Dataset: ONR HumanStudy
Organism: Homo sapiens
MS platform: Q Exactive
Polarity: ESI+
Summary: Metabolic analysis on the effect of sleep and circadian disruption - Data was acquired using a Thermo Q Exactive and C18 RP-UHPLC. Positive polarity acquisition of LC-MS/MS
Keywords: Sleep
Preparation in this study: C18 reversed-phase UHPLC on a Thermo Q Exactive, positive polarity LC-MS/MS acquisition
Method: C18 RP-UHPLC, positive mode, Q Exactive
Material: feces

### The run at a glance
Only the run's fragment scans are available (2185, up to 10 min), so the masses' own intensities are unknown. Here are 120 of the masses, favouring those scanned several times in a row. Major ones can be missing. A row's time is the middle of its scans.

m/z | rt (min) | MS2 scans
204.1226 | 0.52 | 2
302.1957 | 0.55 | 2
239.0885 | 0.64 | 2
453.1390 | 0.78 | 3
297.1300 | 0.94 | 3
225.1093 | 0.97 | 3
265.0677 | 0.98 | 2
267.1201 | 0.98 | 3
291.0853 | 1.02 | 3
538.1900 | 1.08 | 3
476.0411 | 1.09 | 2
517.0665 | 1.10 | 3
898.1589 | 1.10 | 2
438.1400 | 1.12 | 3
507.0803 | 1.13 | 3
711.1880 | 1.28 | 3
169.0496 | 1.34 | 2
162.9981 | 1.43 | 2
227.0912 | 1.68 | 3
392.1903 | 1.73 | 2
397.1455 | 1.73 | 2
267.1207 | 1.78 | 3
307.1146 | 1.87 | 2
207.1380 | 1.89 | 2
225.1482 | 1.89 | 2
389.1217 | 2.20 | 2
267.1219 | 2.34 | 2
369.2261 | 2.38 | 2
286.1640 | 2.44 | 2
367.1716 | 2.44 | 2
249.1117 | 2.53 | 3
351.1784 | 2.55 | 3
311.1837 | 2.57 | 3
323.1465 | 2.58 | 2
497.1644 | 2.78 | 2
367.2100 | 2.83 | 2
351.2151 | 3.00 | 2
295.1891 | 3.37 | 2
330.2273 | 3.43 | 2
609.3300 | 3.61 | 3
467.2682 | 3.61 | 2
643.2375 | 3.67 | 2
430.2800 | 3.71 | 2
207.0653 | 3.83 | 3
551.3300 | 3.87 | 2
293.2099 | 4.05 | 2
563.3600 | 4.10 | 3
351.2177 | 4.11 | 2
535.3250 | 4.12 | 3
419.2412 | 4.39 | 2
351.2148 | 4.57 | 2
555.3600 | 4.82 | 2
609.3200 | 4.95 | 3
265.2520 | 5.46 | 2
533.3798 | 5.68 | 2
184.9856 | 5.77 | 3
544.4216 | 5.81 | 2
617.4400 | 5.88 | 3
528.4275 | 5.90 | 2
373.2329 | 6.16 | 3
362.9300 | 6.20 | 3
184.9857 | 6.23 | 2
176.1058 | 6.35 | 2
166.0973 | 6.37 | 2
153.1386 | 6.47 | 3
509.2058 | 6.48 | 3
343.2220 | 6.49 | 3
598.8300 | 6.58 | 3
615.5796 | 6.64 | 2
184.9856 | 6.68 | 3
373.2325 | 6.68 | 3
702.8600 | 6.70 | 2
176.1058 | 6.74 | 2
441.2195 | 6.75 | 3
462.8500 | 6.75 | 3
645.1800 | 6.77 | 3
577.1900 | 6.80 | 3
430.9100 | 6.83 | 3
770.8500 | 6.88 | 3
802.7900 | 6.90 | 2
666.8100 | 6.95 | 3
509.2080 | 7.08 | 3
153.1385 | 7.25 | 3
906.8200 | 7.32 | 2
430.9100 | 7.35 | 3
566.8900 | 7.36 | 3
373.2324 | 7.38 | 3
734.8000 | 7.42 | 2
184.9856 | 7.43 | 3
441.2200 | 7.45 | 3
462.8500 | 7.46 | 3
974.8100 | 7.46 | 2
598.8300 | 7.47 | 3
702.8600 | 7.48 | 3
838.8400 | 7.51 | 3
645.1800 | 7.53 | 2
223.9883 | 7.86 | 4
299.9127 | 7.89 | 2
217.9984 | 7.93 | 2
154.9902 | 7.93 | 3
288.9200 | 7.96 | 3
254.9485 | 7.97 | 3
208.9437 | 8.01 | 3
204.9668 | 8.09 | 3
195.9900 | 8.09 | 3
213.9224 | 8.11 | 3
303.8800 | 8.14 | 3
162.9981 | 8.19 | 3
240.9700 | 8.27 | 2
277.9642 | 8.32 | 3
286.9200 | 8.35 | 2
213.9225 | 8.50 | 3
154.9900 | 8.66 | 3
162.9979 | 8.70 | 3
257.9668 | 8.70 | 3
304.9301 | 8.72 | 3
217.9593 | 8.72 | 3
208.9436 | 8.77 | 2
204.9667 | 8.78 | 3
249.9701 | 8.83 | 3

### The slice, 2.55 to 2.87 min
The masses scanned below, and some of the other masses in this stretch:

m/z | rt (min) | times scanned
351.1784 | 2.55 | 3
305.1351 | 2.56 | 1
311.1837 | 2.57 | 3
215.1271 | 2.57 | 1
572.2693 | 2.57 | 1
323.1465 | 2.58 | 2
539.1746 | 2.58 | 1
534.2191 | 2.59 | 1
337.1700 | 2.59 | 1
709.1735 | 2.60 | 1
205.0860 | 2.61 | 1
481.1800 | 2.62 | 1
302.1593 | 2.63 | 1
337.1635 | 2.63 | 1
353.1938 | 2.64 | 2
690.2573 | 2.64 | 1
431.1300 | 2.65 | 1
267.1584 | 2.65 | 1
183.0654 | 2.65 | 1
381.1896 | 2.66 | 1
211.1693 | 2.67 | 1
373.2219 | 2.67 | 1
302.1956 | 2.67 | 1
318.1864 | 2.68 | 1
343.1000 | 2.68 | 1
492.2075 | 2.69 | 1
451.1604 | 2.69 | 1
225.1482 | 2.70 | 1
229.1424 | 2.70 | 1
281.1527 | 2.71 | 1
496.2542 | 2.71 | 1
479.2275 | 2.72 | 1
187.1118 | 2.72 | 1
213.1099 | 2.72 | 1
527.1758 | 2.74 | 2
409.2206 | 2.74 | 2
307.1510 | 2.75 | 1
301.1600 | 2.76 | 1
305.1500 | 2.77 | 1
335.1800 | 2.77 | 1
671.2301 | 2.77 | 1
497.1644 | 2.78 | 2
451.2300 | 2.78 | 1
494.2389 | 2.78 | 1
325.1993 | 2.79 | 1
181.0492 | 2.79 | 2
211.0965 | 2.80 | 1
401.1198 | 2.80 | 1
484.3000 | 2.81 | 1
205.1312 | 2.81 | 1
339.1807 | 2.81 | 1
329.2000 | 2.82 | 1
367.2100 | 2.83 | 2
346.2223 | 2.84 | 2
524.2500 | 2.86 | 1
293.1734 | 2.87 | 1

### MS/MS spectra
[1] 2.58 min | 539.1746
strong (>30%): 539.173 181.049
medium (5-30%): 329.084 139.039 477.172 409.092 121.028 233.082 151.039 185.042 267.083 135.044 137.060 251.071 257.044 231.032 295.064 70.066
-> Low-mass fragments fit 70.066 C4H8N+. Often a marker: 70.066 (proline immonium); isomers are possible.

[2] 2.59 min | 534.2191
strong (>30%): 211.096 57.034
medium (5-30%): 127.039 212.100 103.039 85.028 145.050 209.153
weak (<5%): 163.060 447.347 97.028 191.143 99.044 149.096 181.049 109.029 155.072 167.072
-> Likely formula C23H32O13 ([M+NH4]+, ion C23H36NO13+). Confidence 0.89.

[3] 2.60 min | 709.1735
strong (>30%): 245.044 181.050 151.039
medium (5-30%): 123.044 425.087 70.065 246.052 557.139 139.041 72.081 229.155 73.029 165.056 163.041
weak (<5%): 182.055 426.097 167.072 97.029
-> Low-mass fragments fit 73.029 C3H5O2+, 72.081 C4H10N+, 70.065 C4H8N+. Often a marker: 70.065 (proline immonium); isomers are possible.

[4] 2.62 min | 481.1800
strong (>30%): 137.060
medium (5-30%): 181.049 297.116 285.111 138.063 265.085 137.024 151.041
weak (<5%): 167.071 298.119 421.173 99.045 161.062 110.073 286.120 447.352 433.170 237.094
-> Likely formula C27H28O8 ([M+H]+, ion C27H29O8+). Confidence 0.75.

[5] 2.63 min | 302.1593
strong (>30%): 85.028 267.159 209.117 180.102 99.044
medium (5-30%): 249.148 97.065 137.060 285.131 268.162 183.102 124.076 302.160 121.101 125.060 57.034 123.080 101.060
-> Tentative composition C14H24NO6+. Confidence 0.61.

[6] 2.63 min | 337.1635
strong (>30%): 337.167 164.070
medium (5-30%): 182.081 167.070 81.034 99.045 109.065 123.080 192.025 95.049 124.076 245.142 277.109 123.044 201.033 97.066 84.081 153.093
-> Low-mass fragments fit 99.045 C5H7O2+, 97.066 C6H9O+, 84.081 C5H10N+. Often a marker: 84.081 (lysine or pipecolate immonium); isomers are possible.

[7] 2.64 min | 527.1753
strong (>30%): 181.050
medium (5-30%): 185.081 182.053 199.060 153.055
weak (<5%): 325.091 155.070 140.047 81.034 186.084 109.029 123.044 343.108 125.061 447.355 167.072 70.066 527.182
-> Tentatively COc1cc(C(=O)OCC2OC(Oc3cc(OC)c(OC)c(OC)c3)C(O)C(O)C2O)cc(OC)c1O or a related isomer (C24H30O13, [M+H]+). Confidence 0.53. Class: Tannins.
Candidates for C24H30O13 [M+H]+, with the chance of each:
- COc1cc(C(=O)OCC2OC(Oc3cc(OC)c(OC)c(OC)c3)C(O)C(O)C2O)cc(OC)c1O (0.12)
- COc1cc(OC)c(OC2OC(COC(=O)c3cc(OC)c(O)c(OC)c3)C(O)C(O)C2O)c(OC)c1 (in silico) (0.04)
- other (0.84)

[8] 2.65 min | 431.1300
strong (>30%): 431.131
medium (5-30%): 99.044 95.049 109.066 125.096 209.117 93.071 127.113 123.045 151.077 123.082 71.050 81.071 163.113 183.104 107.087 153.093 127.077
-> Low-mass fragments fit 127.113 C8H15O+, 123.045 C7H7O2+, 109.066 C7H9O+, 93.071 C7H9+, 71.050 C4H7O+.

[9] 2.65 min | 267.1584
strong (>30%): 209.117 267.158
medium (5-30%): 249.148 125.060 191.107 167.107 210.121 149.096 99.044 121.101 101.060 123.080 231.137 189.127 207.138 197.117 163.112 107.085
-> Ion formula C15H23O4+; adduct and structure open. Confidence 1.00.

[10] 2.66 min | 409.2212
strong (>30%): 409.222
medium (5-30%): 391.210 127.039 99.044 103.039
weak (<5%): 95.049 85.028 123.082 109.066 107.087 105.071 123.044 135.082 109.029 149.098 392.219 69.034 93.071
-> Formula C22H32O7 ([M+H]+), rings plus double bonds: 7. No structure assigned.

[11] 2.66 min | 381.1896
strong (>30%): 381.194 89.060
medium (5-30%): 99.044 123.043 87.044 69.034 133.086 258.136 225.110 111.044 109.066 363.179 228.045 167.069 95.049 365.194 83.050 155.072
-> Precursor loses H2O to 363.179. Low-mass fragments fit 109.066 C7H9O+, 89.060 C4H9O2+, 87.044 C4H7O2+, 83.050 C5H7O+. Often a marker: 89.060 (polyethylene glycol unit); isomers are possible.

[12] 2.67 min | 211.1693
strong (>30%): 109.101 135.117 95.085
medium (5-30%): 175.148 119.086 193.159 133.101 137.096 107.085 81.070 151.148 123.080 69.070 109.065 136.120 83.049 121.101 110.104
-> Precursor loses H2O to 193.159, 2 H2O to 175.148, C2H4O2 to 151.148. Fragment formulas: 135.117 C10H15+, 109.101 C8H13+, 95.085 C7H11+. Likely formula C13H22O2 ([M+H]+, ion C13H23O2+). Confidence 0.83.

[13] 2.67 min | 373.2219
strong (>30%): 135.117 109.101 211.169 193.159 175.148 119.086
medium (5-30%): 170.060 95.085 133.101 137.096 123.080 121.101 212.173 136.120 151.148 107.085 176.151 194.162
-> Precursor loses C6H10O5 to 211.169, C6H12O6 to 193.159. Likely formula C19H32O7 ([M+H]+, ion C19H33O7+). Confidence 0.98. Class: Fatty Acyls.
Candidates for C19H32O7 [M+H]+, with the chance of each:
- CC1=CC(=O)CC(C)(C)C1CCC(C)OC1OC(CO)C(O)C(O)C1O (0.12)
- other (0.88)

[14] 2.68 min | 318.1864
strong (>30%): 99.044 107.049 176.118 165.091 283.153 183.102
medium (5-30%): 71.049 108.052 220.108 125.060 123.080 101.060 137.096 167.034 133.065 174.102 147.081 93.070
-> Low-mass fragments fit 93.070 C7H9+.

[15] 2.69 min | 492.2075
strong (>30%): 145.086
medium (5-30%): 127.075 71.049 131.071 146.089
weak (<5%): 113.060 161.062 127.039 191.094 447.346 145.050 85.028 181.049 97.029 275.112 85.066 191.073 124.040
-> Likely formula C21H30O12 ([M+NH4]+, ion C21H34NO12+). This scan alone may not settle the call. Confidence 0.87.

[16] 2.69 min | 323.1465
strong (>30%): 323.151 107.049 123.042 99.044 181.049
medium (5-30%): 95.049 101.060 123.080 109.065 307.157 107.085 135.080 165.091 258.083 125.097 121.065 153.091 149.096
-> Low-mass fragments fit 107.085 C8H11+. Formula candidates: C15H24NaO6+ 0.10.

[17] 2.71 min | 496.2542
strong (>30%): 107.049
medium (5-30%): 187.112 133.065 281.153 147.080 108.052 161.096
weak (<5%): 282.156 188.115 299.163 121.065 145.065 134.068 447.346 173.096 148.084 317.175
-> Tentatively OCC1OC(OC(CCc2ccc(O)cc2)CC(O)CCc2ccc(O)cc2)C(O)C(O)C1O or a related isomer (C25H34O9, [M+NH4]+). Confidence 0.52.

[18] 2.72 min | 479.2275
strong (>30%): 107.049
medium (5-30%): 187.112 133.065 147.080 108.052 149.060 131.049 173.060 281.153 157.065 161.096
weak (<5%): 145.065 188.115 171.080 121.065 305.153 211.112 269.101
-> Appears at about the same time as scan 17, and the two masses fit one molecule, C25H34O9, as [M+NH4]+ there and [M+H]+ here. Tentatively OCC1OC(OC(CCc2ccc(O)cc2)CC(O)CCc2ccc(O)cc2)C(O)C(O)C1O or a related isomer (C25H34O9, [M+H]+). Confidence 0.59.

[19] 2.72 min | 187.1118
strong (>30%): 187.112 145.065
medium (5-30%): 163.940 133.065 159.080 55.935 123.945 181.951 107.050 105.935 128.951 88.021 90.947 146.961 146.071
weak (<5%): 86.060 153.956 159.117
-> Precursor loses C2H4 to 159.080, C3H6 to 145.065. Ion formula C13H15O+; adduct and structure open. This scan alone may not settle the call. Confidence 0.95.

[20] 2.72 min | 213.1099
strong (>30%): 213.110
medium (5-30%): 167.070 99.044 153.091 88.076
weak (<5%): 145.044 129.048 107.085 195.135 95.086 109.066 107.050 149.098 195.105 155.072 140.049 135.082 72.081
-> Low-mass fragments fit 88.076 C4H10NO+, 72.081 C4H10N+.

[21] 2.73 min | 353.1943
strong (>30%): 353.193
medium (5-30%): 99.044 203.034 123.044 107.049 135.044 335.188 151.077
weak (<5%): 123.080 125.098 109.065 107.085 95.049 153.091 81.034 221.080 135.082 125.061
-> Low-mass fragments fit 125.061 C7H9O2+, 107.085 C8H11+.

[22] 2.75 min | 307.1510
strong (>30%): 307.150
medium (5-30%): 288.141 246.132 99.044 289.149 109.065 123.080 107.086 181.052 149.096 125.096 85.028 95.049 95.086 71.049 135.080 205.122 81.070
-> Likely formula C15H24O5 ([M+Na]+, ion C15H24NaO5+). This scan alone may not settle the call. Confidence 0.72.

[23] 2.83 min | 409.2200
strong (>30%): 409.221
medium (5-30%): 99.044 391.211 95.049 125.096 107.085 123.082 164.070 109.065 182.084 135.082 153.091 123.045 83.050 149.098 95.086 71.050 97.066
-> Precursor loses H2O to 391.211. Assigned ions: 391.211 C20H32NaO6+, 153.091 C9H13O2+, 109.065 C7H9O+, 107.085 C8H11+, 99.044 C5H7O2+, 95.049 C6H7O+. Likely formula C20H34O7 ([M+Na]+, ion C20H34NaO7+). Confidence 0.83.

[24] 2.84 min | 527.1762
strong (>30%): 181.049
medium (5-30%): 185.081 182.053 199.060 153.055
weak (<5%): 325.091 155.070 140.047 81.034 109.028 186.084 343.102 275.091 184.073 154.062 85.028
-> Fragments: 325.091 C15H17O8+, 199.060 C9H11O5+, 185.081 C9H13O4+, 181.049 C9H9O4+, 155.070 C8H11O3+, 153.055 C8H9O3+. Tentatively COc1cc(C(=O)OCC2OC(Oc3cc(OC)c(OC)c(OC)c3)C(O)C(O)C2O)cc(OC)c1O or a related isomer (C24H30O13, [M+H]+). Confidence 0.53. Class: Tannins.
Candidates for C24H30O13 [M+H]+, with the chance of each:
- COc1cc(C(=O)OCC2OC(Oc3cc(OC)c(OC)c(OC)c3)C(O)C(O)C2O)cc(OC)c1O (0.12)
- COc1cc(OC)c(OC2OC(COC(=O)c3cc(OC)c(O)c(OC)c3)C(O)C(O)C2O)c(OC)c1 (in silico) (0.04)
- other (0.84)

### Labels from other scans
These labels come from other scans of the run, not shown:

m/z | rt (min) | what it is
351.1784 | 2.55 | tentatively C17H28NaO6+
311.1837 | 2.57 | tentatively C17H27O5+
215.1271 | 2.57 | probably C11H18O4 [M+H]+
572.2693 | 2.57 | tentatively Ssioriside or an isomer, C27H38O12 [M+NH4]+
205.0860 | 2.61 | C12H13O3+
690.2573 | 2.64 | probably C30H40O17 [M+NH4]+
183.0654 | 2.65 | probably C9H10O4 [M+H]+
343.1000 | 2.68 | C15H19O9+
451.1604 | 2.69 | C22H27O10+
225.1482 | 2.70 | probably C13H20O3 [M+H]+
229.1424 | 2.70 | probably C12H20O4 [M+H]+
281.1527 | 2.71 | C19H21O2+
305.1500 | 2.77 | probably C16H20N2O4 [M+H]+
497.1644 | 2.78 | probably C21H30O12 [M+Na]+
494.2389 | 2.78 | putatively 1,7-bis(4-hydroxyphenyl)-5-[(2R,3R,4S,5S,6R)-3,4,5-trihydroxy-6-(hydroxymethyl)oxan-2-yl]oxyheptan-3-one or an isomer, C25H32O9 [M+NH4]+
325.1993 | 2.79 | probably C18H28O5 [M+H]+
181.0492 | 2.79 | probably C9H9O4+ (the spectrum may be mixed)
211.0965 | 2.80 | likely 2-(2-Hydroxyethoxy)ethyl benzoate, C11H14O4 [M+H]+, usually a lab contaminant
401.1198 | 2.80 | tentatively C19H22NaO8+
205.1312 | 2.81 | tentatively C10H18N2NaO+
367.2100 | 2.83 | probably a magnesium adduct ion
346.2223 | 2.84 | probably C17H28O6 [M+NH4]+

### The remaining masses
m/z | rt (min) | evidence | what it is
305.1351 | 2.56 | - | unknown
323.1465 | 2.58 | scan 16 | unknown
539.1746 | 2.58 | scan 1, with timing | probably [M+Na]+ of the molecule that gives 534.2191 (C23H32O13)
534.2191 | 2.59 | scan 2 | probably C23H32O13 [M+NH4]+
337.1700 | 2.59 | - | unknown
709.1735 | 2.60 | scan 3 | unknown
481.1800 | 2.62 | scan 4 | probably C27H28O8 [M+H]+
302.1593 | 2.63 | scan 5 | tentatively C14H24NO6+
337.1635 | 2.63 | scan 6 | unknown
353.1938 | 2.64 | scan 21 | unknown
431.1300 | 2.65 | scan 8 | unknown
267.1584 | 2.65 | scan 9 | C15H23O4+
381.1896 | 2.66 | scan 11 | unknown
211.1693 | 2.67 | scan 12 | probably C13H22O2 [M+H]+
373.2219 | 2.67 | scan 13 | probably C19H32O7 [M+H]+
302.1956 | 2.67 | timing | probably [M+NH4]+ of the molecule that gives 307.1510 (C15H24O5)
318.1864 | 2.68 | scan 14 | unknown
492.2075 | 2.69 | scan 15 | probably C21H30O12 [M+NH4]+
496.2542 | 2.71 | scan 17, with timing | probably [M+NH4]+ of the molecule that gives 479.2275 (C25H34O9)
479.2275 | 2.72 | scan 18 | tentatively OCC1OC(OC(CCc2ccc(O)cc2)CC(O)CCc2ccc(O)cc2)C(O)C(O)C1O or an isomer, C25H34O9 [M+H]+
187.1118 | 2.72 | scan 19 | probably C13H15O+
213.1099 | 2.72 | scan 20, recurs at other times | unknown (perhaps background, or a peak's tail)
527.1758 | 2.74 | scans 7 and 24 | tentatively COc1cc(C(=O)OCC2OC(Oc3cc(OC)c(OC)c(OC)c3)C(O)C(O)C2O)cc(OC)c1O or an isomer, C24H30O13 [M+H]+
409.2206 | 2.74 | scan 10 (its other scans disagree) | probably C22H32O7 [M+H]+
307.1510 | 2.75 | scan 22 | probably C15H24O5 [M+Na]+
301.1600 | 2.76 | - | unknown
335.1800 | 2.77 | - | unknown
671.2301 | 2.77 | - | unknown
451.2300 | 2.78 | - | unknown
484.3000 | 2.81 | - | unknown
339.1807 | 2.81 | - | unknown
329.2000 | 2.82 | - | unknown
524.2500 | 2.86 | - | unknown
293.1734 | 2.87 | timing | probably [M+H-2H2O]+ of the molecule that gives 346.2223 (C17H28O6)

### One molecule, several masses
- At 2.59 min, 2 masses probably come from one molecule, C23H32O13: 534.2191 [M+NH4]+ and 539.1746 [M+Na]+.
- At 2.72 min, 2 masses probably come from one molecule, tentatively OCC1OC(OC(CCc2ccc(O)cc2)CC(O)CCc2ccc(O)cc2)C(O)C(O)C1O or an isomer (C25H34O9): 479.2275 [M+H]+ and 496.2542 [M+NH4]+.
- At 2.75 min, 2 masses probably come from one molecule, C15H24O5: 307.1510 [M+Na]+ and 302.1956 [M+NH4]+.
- At 2.84 min, 2 masses probably come from one molecule, C17H28O6: 346.2223 [M+NH4]+ and 293.1734 [M+H-2H2O]+.